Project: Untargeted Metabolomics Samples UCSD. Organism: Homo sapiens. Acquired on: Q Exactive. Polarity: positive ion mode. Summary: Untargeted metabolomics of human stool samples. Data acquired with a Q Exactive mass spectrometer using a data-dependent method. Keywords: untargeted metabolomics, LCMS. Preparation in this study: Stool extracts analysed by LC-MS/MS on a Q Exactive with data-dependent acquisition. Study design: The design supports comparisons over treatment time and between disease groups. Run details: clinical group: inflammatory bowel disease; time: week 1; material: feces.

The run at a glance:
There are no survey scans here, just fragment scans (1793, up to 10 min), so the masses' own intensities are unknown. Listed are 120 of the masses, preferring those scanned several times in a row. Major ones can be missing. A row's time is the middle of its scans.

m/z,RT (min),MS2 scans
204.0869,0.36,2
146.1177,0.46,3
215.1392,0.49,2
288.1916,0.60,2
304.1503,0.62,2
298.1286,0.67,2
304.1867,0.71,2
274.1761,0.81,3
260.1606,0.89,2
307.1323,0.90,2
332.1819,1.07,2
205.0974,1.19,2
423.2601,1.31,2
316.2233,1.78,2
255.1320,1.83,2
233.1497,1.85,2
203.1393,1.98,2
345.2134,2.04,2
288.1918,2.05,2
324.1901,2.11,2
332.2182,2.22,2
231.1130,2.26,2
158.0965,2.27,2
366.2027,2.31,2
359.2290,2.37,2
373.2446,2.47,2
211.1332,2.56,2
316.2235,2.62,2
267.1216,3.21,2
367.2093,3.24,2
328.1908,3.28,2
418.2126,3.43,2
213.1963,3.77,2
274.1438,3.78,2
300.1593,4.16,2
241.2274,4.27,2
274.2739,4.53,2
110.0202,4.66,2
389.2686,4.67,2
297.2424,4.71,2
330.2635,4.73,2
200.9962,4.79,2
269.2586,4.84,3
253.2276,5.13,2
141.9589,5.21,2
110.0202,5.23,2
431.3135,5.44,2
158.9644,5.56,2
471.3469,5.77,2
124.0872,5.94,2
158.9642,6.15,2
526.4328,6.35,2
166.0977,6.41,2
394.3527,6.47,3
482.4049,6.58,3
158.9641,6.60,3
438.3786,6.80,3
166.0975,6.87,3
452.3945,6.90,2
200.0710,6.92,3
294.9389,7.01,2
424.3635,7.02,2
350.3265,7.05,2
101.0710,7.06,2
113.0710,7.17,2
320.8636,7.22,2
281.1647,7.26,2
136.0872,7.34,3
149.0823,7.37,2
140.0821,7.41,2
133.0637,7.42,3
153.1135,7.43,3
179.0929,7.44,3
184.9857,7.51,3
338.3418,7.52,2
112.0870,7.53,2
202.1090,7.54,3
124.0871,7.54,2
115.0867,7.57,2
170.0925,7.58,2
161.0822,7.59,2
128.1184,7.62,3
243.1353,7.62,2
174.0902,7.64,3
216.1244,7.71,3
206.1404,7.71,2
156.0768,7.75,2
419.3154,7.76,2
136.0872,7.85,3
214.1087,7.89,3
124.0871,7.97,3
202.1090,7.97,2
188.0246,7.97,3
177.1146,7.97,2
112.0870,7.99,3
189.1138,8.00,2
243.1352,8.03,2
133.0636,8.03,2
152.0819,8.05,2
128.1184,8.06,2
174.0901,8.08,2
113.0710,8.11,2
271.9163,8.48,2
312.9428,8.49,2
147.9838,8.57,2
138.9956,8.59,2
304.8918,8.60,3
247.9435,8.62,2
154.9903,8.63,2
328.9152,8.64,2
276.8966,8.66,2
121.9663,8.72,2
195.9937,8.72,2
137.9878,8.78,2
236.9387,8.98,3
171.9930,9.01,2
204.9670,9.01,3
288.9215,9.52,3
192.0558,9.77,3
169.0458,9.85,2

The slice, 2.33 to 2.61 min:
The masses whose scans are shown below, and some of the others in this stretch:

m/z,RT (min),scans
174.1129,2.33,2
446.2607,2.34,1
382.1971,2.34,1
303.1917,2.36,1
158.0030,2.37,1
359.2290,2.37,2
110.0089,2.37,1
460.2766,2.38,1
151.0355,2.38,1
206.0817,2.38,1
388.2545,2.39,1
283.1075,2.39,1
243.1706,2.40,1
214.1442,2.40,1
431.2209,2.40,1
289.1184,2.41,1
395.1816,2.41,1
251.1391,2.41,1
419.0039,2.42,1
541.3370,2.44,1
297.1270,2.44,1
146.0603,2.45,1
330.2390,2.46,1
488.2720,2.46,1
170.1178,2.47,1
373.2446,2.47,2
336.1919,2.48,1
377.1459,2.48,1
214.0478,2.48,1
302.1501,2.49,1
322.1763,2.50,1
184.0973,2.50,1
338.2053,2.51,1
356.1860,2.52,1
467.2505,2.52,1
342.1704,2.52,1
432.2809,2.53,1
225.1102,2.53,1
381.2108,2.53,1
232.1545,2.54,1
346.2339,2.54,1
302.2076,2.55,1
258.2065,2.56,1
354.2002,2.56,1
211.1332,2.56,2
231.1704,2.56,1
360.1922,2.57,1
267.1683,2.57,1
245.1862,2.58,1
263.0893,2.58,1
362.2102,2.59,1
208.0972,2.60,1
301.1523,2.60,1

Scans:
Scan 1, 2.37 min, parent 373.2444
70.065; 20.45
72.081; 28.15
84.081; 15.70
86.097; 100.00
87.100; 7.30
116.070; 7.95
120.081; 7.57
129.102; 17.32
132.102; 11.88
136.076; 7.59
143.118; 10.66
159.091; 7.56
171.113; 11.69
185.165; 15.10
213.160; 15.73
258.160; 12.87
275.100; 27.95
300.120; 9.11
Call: Likely formula C17H32N4O5 ([M+H]+, ion C17H33N4O5+).
Annotated peaks:
- m/z 70.065 C4H8N+
- m/z 72.081 C4H10N+
- m/z 84.081 C5H10N+
- m/z 86.097 C5H12N+
- m/z 116.070 C5H10NO2+
- m/z 120.081 C8H10N+
- m/z 129.102 C6H13N2O+
- m/z 132.102 C6H14NO2+
- m/z 136.076 C8H10NO+
- m/z 143.118 C7H15N2O+
- m/z 159.091 C10H11N2+
- m/z 171.113 C8H15N2O2+
- m/z 185.165 C10H21N2O+
- m/z 213.160 C11H21N2O2+
- m/z 258.160 C15H20N3O+

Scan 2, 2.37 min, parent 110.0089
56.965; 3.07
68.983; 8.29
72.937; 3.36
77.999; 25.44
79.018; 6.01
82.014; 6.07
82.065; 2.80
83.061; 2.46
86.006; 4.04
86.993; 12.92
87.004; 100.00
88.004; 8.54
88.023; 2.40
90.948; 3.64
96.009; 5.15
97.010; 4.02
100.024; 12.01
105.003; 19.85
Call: Reads as magnesium adduct ion (MgC3H4NO2+).

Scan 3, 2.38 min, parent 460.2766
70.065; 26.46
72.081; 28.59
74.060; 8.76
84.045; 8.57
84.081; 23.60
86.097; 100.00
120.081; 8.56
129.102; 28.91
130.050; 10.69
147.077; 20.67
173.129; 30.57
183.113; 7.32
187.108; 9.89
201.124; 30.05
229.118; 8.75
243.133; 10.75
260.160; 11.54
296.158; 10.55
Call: Likely formula C20H37N5O7 ([M+H]+, ion C20H38N5O7+).
Annotated peaks:
- m/z 70.065 C4H8N+
- m/z 72.081 C4H10N+
- m/z 74.060 C3H8NO+
- m/z 84.045 C4H6NO+
- m/z 84.081 C5H10N+
- m/z 86.097 C5H12N+
- m/z 120.081 C8H10N+
- m/z 129.102 C6H13N2O+
- m/z 130.050 C5H8NO3+
- m/z 147.077 C5H11N2O3+
- m/z 173.129 C8H17N2O2+
- m/z 183.113 C9H15N2O2+
- m/z 187.108 C8H15N2O3+
- m/z 201.124 C9H17N2O3+
- m/z 229.118 C10H17N2O4+
- m/z 243.133 C11H19N2O4+
- m/z 260.160 C11H22N3O4+

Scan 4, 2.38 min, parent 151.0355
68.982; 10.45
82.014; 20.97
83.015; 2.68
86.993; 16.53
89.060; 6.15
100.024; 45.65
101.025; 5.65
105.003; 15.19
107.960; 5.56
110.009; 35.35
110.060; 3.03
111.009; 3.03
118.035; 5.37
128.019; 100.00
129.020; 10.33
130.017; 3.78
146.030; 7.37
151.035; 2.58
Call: Reads as magnesium adduct ion (MgC5H7N2O2+).

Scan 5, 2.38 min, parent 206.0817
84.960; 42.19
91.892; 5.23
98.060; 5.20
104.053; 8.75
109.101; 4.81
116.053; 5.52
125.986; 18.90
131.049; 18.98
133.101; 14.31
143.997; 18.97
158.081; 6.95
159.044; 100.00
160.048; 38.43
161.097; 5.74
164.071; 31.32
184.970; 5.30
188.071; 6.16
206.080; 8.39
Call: Reads as calcium adduct ion (CaC5H16N3O3+).

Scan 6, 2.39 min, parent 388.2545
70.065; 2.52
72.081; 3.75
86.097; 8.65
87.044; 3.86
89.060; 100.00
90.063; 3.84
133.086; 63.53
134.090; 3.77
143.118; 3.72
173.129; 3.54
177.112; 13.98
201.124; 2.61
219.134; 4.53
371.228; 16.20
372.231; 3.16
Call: [M+NH4]+ of C16H34O9, probably Octaethylene glycol, OCCOCCOCCOCCOCCOCCOCCOCCO.
Annotated peaks:
- m/z 89.060 C4H9O2+ (*CCOCCO)
- m/z 133.086 C6H13O3+ (*CCOCCOCCO)
- m/z 177.112 C8H17O4+ (*CCOCCOCCOCCO)
- m/z 371.228 C16H35O9+ (NH3 lost)
Possible structures for C16H34O9 [M+NH4]+ (probability):
- Octaethylene glycol, OCCOCCOCCOCCOCCOCCOCCOCCO: 89%
- other: 11%

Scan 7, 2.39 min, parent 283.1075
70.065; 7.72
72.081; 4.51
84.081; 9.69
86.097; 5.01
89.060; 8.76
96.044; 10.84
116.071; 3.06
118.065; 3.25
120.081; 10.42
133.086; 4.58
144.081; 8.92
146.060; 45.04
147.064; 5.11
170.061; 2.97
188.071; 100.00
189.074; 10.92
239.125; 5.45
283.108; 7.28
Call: Best ion formula, uncertain: C11H20N2NaO3S+. Another ion of the same compound would help confirm this.
Annotated peaks:
- m/z 70.065 C4H8N+
- m/z 72.081 C4H10N+
- m/z 84.081 C5H10N+
- m/z 86.097 C5H12N+
- m/z 96.044 C5H6NO+
- m/z 120.081 C8H10N+
- m/z 144.081 C10H10N+
- m/z 146.060 C9H8NO+
- m/z 188.071 C6H15NNaO2S+ (C5H5NO lost)
- m/z 283.108 C11H20N2NaO3S+ (precursor)

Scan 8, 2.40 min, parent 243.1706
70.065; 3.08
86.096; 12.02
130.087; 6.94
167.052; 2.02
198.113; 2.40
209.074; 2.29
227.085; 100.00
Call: Best ion formula, uncertain: C12H23N2O3+. This scan alone may not settle the call. Much of the strong signal is not assigned to this ion.

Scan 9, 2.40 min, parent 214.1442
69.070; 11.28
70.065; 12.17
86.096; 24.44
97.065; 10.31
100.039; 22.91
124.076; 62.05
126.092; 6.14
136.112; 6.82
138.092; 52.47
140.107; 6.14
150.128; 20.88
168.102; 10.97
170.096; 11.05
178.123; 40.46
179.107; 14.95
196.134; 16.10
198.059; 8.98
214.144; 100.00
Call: Ion formula C11H20NO3+; adduct and structure open.
Annotated peaks:
- m/z 69.070 C5H9+
- m/z 70.065 C4H8N+
- m/z 86.096 C5H12N+
- m/z 97.065 C6H9O+
- m/z 100.039 C4H6NO2+
- m/z 124.076 C7H10NO+ (C4H10O2 lost)
- m/z 126.092 C7H12NO+ (C4H8O2 lost)
- m/z 136.112 C9H14N+ (C2H6O3 lost)
- m/z 138.092 C8H12NO+ (C3H8O2 lost)
- m/z 140.107 C8H14NO+ (C3H6O2 lost)
- m/z 150.128 C10H16N+ (CH2O2 + H2O lost)
- m/z 168.102 C9H14NO2+ (C2H6O lost)
- m/z 178.123 C11H16NO+ (2 H2O lost)
- m/z 179.107 C11H15O2+ (H2O + NH3 lost)
- m/z 196.134 C11H18NO2+ (H2O lost)
- m/z 214.144 C11H20NO3+ (precursor)

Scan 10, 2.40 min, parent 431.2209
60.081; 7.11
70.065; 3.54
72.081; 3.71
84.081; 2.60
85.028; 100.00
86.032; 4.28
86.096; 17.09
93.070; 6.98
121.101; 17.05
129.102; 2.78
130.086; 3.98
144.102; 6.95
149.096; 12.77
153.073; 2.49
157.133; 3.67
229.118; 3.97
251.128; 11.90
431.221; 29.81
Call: Candidate ion formulas, none certain: C20H35N2O6S+, score 0.55; C23H32ClN4O2+, score 0.10. The first would be C20H34N2O6S as [M+H]+. Under C20H35N2O6S+: fragment formulas: 251.128 C14H19O4+, 149.096 C10H13O+, 144.102 C7H14NO2+, 121.101 C9H13+, 93.070 C7H9+, 86.096 C5H12N+, 85.028 C4H5O2+, 60.081 C3H10N+.

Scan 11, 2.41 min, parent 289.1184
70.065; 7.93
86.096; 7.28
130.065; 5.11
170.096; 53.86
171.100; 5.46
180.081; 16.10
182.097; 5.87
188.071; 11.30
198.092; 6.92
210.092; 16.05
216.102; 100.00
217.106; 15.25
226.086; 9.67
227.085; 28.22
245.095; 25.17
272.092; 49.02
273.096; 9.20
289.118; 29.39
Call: Likely formula C15H16N2O4 ([M+H]+, ion C15H17N2O4+).
Annotated peaks:
- m/z 70.065 C4H8N+
- m/z 86.096 C5H12N+
- m/z 130.065 C9H8N+
- m/z 170.096 C12H12N+
- m/z 180.081 C13H10N+
- m/z 182.097 C13H12N+
- m/z 188.071 C11H10NO2+
- m/z 198.092 C13H12NO+ (C2H5NO3 lost)
- m/z 210.092 C14H12NO+ (CH5NO3 lost)
- m/z 216.102 C13H14NO2+ (C2H3NO2 lost)
- m/z 226.086 C14H12NO2+ (CH5NO2 lost)
- m/z 272.092 C15H14NO4+ (NH3 lost)
- m/z 289.118 C15H17N2O4+ (precursor)
Possible structures for C15H16N2O4 [M+H]+ (probability):
- O=C(O)CCC1NC(C(=O)O)Cc2c1[nH]c1ccccc21: 50%
- O=C(O)CCC1(C(=O)O)NCCc2c1[nH]c1ccccc21: 5%
- other: 45%

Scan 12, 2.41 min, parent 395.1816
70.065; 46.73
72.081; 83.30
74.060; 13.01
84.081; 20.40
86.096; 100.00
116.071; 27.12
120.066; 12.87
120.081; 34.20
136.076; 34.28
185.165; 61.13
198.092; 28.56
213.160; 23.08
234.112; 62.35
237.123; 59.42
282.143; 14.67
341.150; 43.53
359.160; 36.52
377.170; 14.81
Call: Likely formula C19H26N2O7 ([M+H]+, ion C19H27N2O7+).
Annotated peaks:
- m/z 70.065 C4H8N+
- m/z 72.081 C4H10N+
- m/z 74.060 C3H8NO+
- m/z 84.081 C5H10N+
- m/z 86.096 C5H12N+
- m/z 116.071 C5H10NO2+
- m/z 120.066 C4H10NO3+
- m/z 120.081 C8H10N+
- m/z 136.076 C8H10NO+
- m/z 185.165 C10H21N2O+
- m/z 198.092 C13H12NO+
- m/z 213.160 C11H21N2O2+
- m/z 234.112 C13H16NO3+
- m/z 237.123 C12H17N2O3+
- m/z 341.150 C19H21N2O4+ (3 H2O lost)
- m/z 359.160 C19H23N2O5+ (2 H2O lost)

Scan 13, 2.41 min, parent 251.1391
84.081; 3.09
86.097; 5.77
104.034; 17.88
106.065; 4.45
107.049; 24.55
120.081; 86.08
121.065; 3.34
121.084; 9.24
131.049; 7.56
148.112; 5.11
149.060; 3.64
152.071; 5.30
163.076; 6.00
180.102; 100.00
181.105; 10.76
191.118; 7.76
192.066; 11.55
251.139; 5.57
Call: Likely formula C13H18N2O3 ([M+H]+, ion C13H19N2O3+). Likely class: Carboxylic acids and derivatives.
Annotated peaks:
- m/z 86.097 C5H12N+
- m/z 104.034 C3H6NO3+
- m/z 106.065 C7H8N+
- m/z 107.049 C7H7O+
- m/z 120.081 C8H10N+
- m/z 131.049 C9H7O+
- m/z 148.112 C10H14N+
- m/z 152.071 C8H10NO2+ (C5H9NO lost)
- m/z 163.076 C10H11O2+ (C3H8N2O lost)
- m/z 180.102 C10H14NO2+ (C3H5NO lost)
- m/z 191.118 C11H15N2O+ (C2H4O2 lost)
- m/z 192.066 C10H10NO3+ (C3H9N lost)
- m/z 251.139 C13H19N2O3+ (precursor)
Possible structures for C13H18N2O3 [M+H]+ (probability):
- COC(=O)C(Cc1ccccc1)NC(=O)C(C)N: 18%
- other: 82%

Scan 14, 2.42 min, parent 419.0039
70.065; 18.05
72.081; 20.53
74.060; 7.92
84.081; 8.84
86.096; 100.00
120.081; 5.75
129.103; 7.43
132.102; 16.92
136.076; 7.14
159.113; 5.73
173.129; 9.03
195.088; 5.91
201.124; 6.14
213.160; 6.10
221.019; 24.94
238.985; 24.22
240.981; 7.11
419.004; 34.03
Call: Small ions: 173.129 C8H17N2O2+, 159.113 C7H15N2O2+, 136.076 C8H10NO+, 132.102 C6H14NO2+, 129.103 C6H13N2O+, 120.081 C8H10N+, 86.096 C5H12N+, 84.081 C5H10N+, 74.060 C3H8NO+, 72.081 C4H10N+, 70.065 C4H8N+.

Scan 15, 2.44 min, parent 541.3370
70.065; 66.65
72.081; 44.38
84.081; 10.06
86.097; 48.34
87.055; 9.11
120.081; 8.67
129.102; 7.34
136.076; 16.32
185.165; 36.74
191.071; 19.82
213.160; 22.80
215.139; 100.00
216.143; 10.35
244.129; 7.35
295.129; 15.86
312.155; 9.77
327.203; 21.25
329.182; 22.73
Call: Likely formula C30H44N4O5 ([M+H]+, ion C30H45N4O5+). This scan alone may not settle the call.
Annotated peaks:
- m/z 70.065 C4H8N+
- m/z 72.081 C4H10N+
- m/z 84.081 C5H10N+
- m/z 86.097 C5H12N+
- m/z 87.055 C3H7N2O+
- m/z 120.081 C8H10N+
- m/z 129.102 C6H13N2O+
- m/z 136.076 C8H10NO+
- m/z 185.165 C10H21N2O+
- m/z 191.071 C11H11O3+
- m/z 213.160 C11H21N2O2+
- m/z 215.139 C10H19N2O3+
- m/z 244.129 C10H18N3O4+
- m/z 295.129 C14H19N2O5+
- m/z 312.155 C14H22N3O5+
- m/z 327.203 C15H27N4O4+
- m/z 329.182 C14H25N4O5+

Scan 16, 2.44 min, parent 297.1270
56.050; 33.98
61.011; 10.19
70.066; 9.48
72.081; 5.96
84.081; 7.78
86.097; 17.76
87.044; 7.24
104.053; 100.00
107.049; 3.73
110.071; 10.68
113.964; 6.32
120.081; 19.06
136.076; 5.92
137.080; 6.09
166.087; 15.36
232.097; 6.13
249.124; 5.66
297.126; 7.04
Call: Level 3: C14H20N2O3S | [M+H]+ | H-Met-Phe-OH or isomer | C(Cc1ccccc1)(NC(=O)C(N)CCSC)C(=O)O.
Annotated peaks:
- m/z 56.050 C3H6N+
- m/z 61.011 C2H5S+
- m/z 70.066 C4H8N+
- m/z 72.081 C4H10N+
- m/z 84.081 C5H10N+
- m/z 86.097 C5H12N+
- m/z 104.053 C4H10NS+
- m/z 120.081 C8H10N+
- m/z 166.087 C9H12NO2+
- m/z 232.097 C13H14NO3+
- m/z 249.124 C13H17N2O3+ (CH4S lost)
- m/z 297.126 C14H21N2O3S+ (precursor)

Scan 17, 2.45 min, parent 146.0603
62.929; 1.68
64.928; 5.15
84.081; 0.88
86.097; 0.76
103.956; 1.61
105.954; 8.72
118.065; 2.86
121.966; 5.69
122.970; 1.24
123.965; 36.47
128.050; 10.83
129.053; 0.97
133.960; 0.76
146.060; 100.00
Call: Best ion formula, uncertain: C9H8NO+.

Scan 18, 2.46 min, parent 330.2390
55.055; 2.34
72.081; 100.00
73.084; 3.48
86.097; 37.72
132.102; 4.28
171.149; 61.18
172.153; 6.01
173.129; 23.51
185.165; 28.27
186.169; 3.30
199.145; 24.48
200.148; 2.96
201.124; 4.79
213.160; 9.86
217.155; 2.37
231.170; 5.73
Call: Likely formula C16H31N3O4 ([M+H]+, ion C16H32N3O4+).
Annotated peaks:
- m/z 72.081 C4H10N+
- m/z 86.097 C5H12N+
- m/z 132.102 C6H14NO2+
- m/z 171.149 C9H19N2O+
- m/z 173.129 C8H17N2O2+
- m/z 185.165 C10H21N2O+
- m/z 199.145 C10H19N2O2+
- m/z 201.124 C9H17N2O3+
- m/z 213.160 C11H21N2O2+
- m/z 231.170 C11H23N2O3+ (C5H9NO lost)
Possible structures for C16H31N3O4 [M+H]+ (probability):
- Val-Val-Leu, CC(C)CC(NC(=O)C(NC(=O)C(N)C(C)C)C(C)C)C(=O)O: 29%
- Val-Val-Ile, CCC(C)C(NC(=O)C(NC(=O)C(N)C(C)C)C(C)C)C(=O)O: 18%
- other: 53%

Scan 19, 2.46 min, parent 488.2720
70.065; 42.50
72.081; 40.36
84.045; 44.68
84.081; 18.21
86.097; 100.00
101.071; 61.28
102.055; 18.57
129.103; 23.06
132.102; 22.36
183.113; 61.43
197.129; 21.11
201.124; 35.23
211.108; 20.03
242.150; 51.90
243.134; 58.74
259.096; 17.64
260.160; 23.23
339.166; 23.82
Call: Likely formula C21H37N5O8 ([M+H]+, ion C21H38N5O8+).
Annotated peaks:
- m/z 70.065 C4H8N+
- m/z 72.081 C4H10N+
- m/z 84.045 C4H6NO+
- m/z 84.081 C5H10N+
- m/z 86.097 C5H12N+
- m/z 101.071 C4H9N2O+
- m/z 102.055 C4H8NO2+
- m/z 129.103 C6H13N2O+
- m/z 132.102 C6H14NO2+
- m/z 183.113 C9H15N2O2+
- m/z 197.129 C10H17N2O2+
- m/z 201.124 C9H17N2O3+
- m/z 211.108 C10H15N2O3+
- m/z 242.150 C11H20N3O3+
- m/z 243.134 C11H19N2O4+
- m/z 260.160 C11H22N3O4+
- m/z 339.166 C15H23N4O5+

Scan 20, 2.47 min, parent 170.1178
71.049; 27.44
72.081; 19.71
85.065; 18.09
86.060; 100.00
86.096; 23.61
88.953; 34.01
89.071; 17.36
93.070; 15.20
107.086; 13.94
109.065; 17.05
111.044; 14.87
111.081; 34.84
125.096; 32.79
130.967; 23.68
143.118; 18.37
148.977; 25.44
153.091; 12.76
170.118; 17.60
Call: Ion formula C9H16NO2+; adduct and structure open.
Annotated peaks:
- m/z 71.049 C4H7O+ (C5H9NO lost)
- m/z 72.081 C4H10N+ (C5H6O2 lost)
- m/z 85.065 C5H9O+ (C4H7NO lost)
- m/z 86.060 C4H8NO+ (C5H8O lost)
- m/z 86.096 C5H12N+ (C4H4O2 lost)
- m/z 93.070 C7H9+ (C2H7NO2 lost)
- m/z 107.086 C8H11+ (CH5NO2 lost)
- m/z 109.065 C7H9O+ (C2H7NO lost)
- m/z 111.044 C6H7O2+ (C3H9N lost)
- m/z 111.081 C7H11O+ (C2H5NO lost)
- m/z 125.096 C8H13O+ (CH3NO lost)
- m/z 153.091 C9H13O2+ (NH3 lost)
- m/z 170.118 C9H16NO2+ (precursor)

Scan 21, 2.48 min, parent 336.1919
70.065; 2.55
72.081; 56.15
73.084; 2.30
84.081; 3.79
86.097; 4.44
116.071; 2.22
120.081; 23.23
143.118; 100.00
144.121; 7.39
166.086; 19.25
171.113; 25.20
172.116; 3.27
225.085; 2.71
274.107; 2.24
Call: [M+H]+ of C17H25N3O4; a weak lead is Ala-Val-Phe, CC(N)C(=O)NC(C(=O)NC(Cc1ccccc1)C(=O)O)C(C)C or something close to it.
Annotated peaks:
- m/z 72.081 C4H10N+
- m/z 86.097 C5H12N+
- m/z 120.081 C8H10N+
- m/z 143.118 C7H15N2O+
- m/z 166.086 C9H12NO2+
- m/z 171.113 C8H15N2O2+
Possible structures for C17H25N3O4 [M+H]+ (probability):
- Ala-Val-Phe, CC(N)C(=O)NC(C(=O)NC(Cc1ccccc1)C(=O)O)C(C)C: 25%
- Val-Ala-Phe, CC(NC(=O)C(N)C(C)C)C(=O)NC(Cc1ccccc1)C(=O)O: 7%
- other: 68%

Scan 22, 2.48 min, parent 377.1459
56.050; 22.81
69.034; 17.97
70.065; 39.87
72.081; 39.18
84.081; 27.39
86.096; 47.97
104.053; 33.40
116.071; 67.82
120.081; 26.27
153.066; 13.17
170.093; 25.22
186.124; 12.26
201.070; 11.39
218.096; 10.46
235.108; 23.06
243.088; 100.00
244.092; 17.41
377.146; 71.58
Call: Tentatively Riboflavin, Cc1cc2nc3c(=O)[nH]c(=O)nc-3n(CC(O)C(O)C(O)CO)c2cc1C (C17H20N4O6, [M+H]+).
Annotated peaks:
- m/z 56.050 C3H6N+
- m/z 69.034 C4H5O+
- m/z 70.065 C4H8N+
- m/z 72.081 C4H10N+
- m/z 84.081 C5H10N+
- m/z 86.096 C5H12N+
- m/z 116.071 C5H10NO2+
- m/z 120.081 C8H10N+
- m/z 153.066 C7H9N2O2+
- m/z 170.093 C7H12N3O2+
- m/z 186.124 C8H16N3O2+
- m/z 218.096 C16H12N+
- m/z 235.108 C12H15N2O3+
- m/z 243.088 C12H11N4O2+
- m/z 377.146 C17H21N4O6+ (precursor)
Possible structures for C17H20N4O6 [M+H]+ (probability):
- Riboflavin, Cc1cc2nc3c(=O)[nH]c(=O)nc-3n(CC(O)C(O)C(O)CO)c2cc1C: 56%
- Cc1cc2nc3[nH]c(=O)n(CC(O)C(O)C(O)CO)c(=O)c3nc2cc1C: 9%
- Cc1cccc2c1nc1c(=O)n(C)c(=O)nc-1n2CC(O)C(O)C(O)CO: 8%
- Cc1cc2nc(-c3nnco3)c(=O)n(CC(O)C(O)C(O)CO)c2cc1C: 5%
- Cc1ccc2c(nc3c(=O)[nH]c(=O)nc-3n2CC(O)C(O)C(O)CO)c1C: 5%
- other: 17%

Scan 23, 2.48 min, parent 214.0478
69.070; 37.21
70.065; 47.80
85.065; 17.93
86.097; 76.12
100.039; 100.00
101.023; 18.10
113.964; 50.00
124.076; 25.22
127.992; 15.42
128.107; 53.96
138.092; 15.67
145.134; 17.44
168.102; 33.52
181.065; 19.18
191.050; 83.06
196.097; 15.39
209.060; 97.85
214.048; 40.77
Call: Best ion formula, uncertain: C10H9NNaO3+. Another ion of the same compound would help confirm this. Much of the strong signal is not assigned to this ion.

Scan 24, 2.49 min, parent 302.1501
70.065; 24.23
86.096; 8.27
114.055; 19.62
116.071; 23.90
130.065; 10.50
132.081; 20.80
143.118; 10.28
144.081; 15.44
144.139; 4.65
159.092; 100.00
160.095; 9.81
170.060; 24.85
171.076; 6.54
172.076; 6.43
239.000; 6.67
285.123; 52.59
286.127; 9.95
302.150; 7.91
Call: [M+H]+ of C16H19N3O3. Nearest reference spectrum trp-pro, NC(Cc1c[nH]c2ccccc12)C(=O)N1CCCC1C(=O)O; the fit is partial, so an isomer is as likely.
Annotated peaks:
- m/z 132.081 C9H10N+
- m/z 144.081 C10H10N+
- m/z 159.092 C10H11N2+
- m/z 170.060 C11H8NO+
- m/z 285.123 C16H17N2O3+ (NH3 lost)
- m/z 302.150 C16H20N3O3+ (precursor)

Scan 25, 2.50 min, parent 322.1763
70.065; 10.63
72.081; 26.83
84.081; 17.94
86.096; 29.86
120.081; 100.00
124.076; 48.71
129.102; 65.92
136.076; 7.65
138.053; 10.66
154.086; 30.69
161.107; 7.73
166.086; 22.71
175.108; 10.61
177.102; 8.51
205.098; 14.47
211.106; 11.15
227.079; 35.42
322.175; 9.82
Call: Likely formula C16H23N3O4 ([M+H]+, ion C16H24N3O4+).
Annotated peaks:
- m/z 70.065 C4H8N+
- m/z 72.081 C4H10N+
- m/z 84.081 C5H10N+
- m/z 86.096 C5H12N+
- m/z 120.081 C8H10N+
- m/z 124.076 C7H10NO+
- m/z 129.102 C6H13N2O+
- m/z 136.076 C8H10NO+
- m/z 154.086 C8H12NO2+
- m/z 161.107 C10H13N2+
- m/z 166.086 C9H12NO2+
- m/z 175.108 C7H15N2O3+
- m/z 177.102 C10H13N2O+
- m/z 205.098 C11H13N2O2+
- m/z 322.175 C16H24N3O4+ (precursor)

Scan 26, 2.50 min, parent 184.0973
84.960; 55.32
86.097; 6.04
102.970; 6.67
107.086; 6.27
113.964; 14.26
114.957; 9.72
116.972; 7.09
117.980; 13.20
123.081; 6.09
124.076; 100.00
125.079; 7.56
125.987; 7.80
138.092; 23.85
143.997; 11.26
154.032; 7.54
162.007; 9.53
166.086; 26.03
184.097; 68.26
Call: Likely formula C9H13NO3 ([M+H]+, ion C9H14NO3+). This scan alone may not settle the call.
Annotated peaks:
- m/z 86.097 C5H12N+ (C4H2O3 lost)
- m/z 107.086 C8H11+ (CH3NO3 lost)
- m/z 123.081 C8H11O+ (CH3NO2 lost)
- m/z 124.076 C7H10NO+ (C2H4O2 lost)
- m/z 138.092 C8H12NO+ (CH2O2 lost)
- m/z 166.086 C9H12NO2+ (H2O lost)
- m/z 184.097 C9H14NO3+ (precursor)

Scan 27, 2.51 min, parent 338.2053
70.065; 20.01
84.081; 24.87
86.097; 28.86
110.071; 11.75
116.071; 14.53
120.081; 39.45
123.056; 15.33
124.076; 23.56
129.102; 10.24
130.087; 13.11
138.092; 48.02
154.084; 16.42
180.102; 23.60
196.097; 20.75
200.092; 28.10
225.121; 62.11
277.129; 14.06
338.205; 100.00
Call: Likely formula C15H29N3O4 ([M+Na]+, ion C15H29N3NaO4+).
Annotated peaks:
- m/z 70.065 C4H8N+
- m/z 84.081 C5H10N+
- m/z 86.097 C5H12N+
- m/z 110.071 C5H8N3+
- m/z 116.071 C5H10NO2+
- m/z 120.081 C8H10N+
- m/z 123.056 C6H7N2O+
- m/z 124.076 C7H10NO+
- m/z 129.102 C6H13N2O+
- m/z 130.087 C6H12NO2+
- m/z 138.092 C8H12NO+
- m/z 154.084 C6H13NNaO2+
- m/z 180.102 C10H14NO2+
- m/z 196.097 C10H14NO3+
- m/z 200.092 C9H14NO4+
- m/z 225.121 C9H18N2NaO3+
- m/z 338.205 C15H29N3NaO4+ (precursor)

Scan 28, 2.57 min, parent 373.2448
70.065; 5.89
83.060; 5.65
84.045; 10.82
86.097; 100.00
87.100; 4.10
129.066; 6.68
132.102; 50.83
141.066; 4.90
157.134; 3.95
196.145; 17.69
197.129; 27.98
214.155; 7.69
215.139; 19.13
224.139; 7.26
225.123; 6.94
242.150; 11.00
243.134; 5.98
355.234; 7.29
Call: [M+H]+ of C17H32N4O5; a weak lead is Gln-Leu-Ile, CCC(C)C(NC(=O)C(CC(C)C)NC(=O)C(N)CCC(N)=O)C(=O)O or something close to it.
Annotated peaks:
- m/z 70.065 C4H8N+
- m/z 83.060 C4H7N2+
- m/z 84.045 C4H6NO+
- m/z 86.097 C5H12N+
- m/z 129.066 C5H9N2O2+
- m/z 132.102 C6H14NO2+
- m/z 141.066 C6H9N2O2+
- m/z 196.145 C10H18N3O+
- m/z 197.129 C10H17N2O2+
- m/z 214.155 C10H20N3O2+
- m/z 215.139 C10H19N2O3+
- m/z 224.139 C11H18N3O2+
- m/z 225.123 C11H17N2O3+
- m/z 242.150 C11H20N3O3+
- m/z 243.134 C11H19N2O4+
- m/z 355.234 C17H31N4O4+ (H2O lost)

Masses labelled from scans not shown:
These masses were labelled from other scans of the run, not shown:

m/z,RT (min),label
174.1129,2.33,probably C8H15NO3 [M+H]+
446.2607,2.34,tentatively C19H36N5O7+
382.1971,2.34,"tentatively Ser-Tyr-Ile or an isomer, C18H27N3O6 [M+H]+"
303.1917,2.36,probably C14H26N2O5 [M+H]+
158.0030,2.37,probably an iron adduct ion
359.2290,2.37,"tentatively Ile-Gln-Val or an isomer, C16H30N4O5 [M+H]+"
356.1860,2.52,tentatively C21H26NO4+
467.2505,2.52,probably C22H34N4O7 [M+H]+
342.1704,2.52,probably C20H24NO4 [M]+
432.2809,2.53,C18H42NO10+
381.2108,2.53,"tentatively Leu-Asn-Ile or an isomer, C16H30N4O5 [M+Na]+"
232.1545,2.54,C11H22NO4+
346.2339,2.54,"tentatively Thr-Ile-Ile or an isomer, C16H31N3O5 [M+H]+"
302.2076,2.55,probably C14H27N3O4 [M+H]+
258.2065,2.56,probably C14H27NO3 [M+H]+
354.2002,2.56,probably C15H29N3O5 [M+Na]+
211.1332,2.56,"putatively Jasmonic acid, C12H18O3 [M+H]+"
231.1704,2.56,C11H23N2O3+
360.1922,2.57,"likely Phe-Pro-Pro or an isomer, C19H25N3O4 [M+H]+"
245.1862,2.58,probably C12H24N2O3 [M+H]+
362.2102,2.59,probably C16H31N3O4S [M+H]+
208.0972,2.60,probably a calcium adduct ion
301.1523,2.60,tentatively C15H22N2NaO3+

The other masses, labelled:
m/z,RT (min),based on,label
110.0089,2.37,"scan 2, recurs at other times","probably a magnesium adduct ion (perhaps background, or a peak's tail)"
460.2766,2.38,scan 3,probably C20H37N5O7 [M+H]+
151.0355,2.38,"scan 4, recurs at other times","probably a magnesium adduct ion (perhaps background, or a peak's tail)"
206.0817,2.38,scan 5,probably a calcium adduct ion
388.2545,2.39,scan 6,"likely Octaethylene glycol, C16H34O9 [M+NH4]+, usually a lab contaminant"
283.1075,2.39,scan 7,tentatively C11H20N2NaO3S+
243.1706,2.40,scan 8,tentatively C12H23N2O3+ (the spectrum may be mixed)
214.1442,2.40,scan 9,C11H20NO3+
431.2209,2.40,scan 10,unknown
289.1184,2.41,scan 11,probably C15H16N2O4 [M+H]+
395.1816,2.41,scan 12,probably C19H26N2O7 [M+H]+
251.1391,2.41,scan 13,probably C13H18N2O3 [M+H]+
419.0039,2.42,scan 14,unknown
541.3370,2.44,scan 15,probably C30H44N4O5 [M+H]+
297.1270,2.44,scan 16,"tentatively H-Met-Phe-OH or an isomer, C14H20N2O3S [M+H]+"
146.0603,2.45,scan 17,tentatively C9H8NO+
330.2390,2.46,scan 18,probably C16H31N3O4 [M+H]+
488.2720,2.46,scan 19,probably C21H37N5O8 [M+H]+
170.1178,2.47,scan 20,C9H16NO2+
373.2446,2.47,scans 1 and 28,"tentatively Gln-Leu-Ile or an isomer, C17H32N4O5 [M+H]+"
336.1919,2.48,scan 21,"tentatively Ala-Val-Phe or an isomer, C17H25N3O4 [M+H]+"
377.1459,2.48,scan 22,"tentatively Riboflavin, C17H20N4O6 [M+H]+"
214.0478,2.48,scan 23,tentatively C10H9NNaO3+ (the spectrum may be mixed)
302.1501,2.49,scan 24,"tentatively trp-pro or an isomer, C16H19N3O3 [M+H]+"
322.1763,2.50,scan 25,probably C16H23N3O4 [M+H]+
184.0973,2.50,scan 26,probably C9H13NO3 [M+H]+
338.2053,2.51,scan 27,probably C15H29N3O4 [M+Na]+
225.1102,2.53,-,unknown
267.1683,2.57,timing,probably [M+Na]+ of the molecule that gives 245.1862 (C12H24N2O3)
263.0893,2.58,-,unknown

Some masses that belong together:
- At 2.58 min, 2 masses probably come from one molecule, C12H24N2O3: 245.1862 [M+H]+ and 267.1683 [M+Na]+.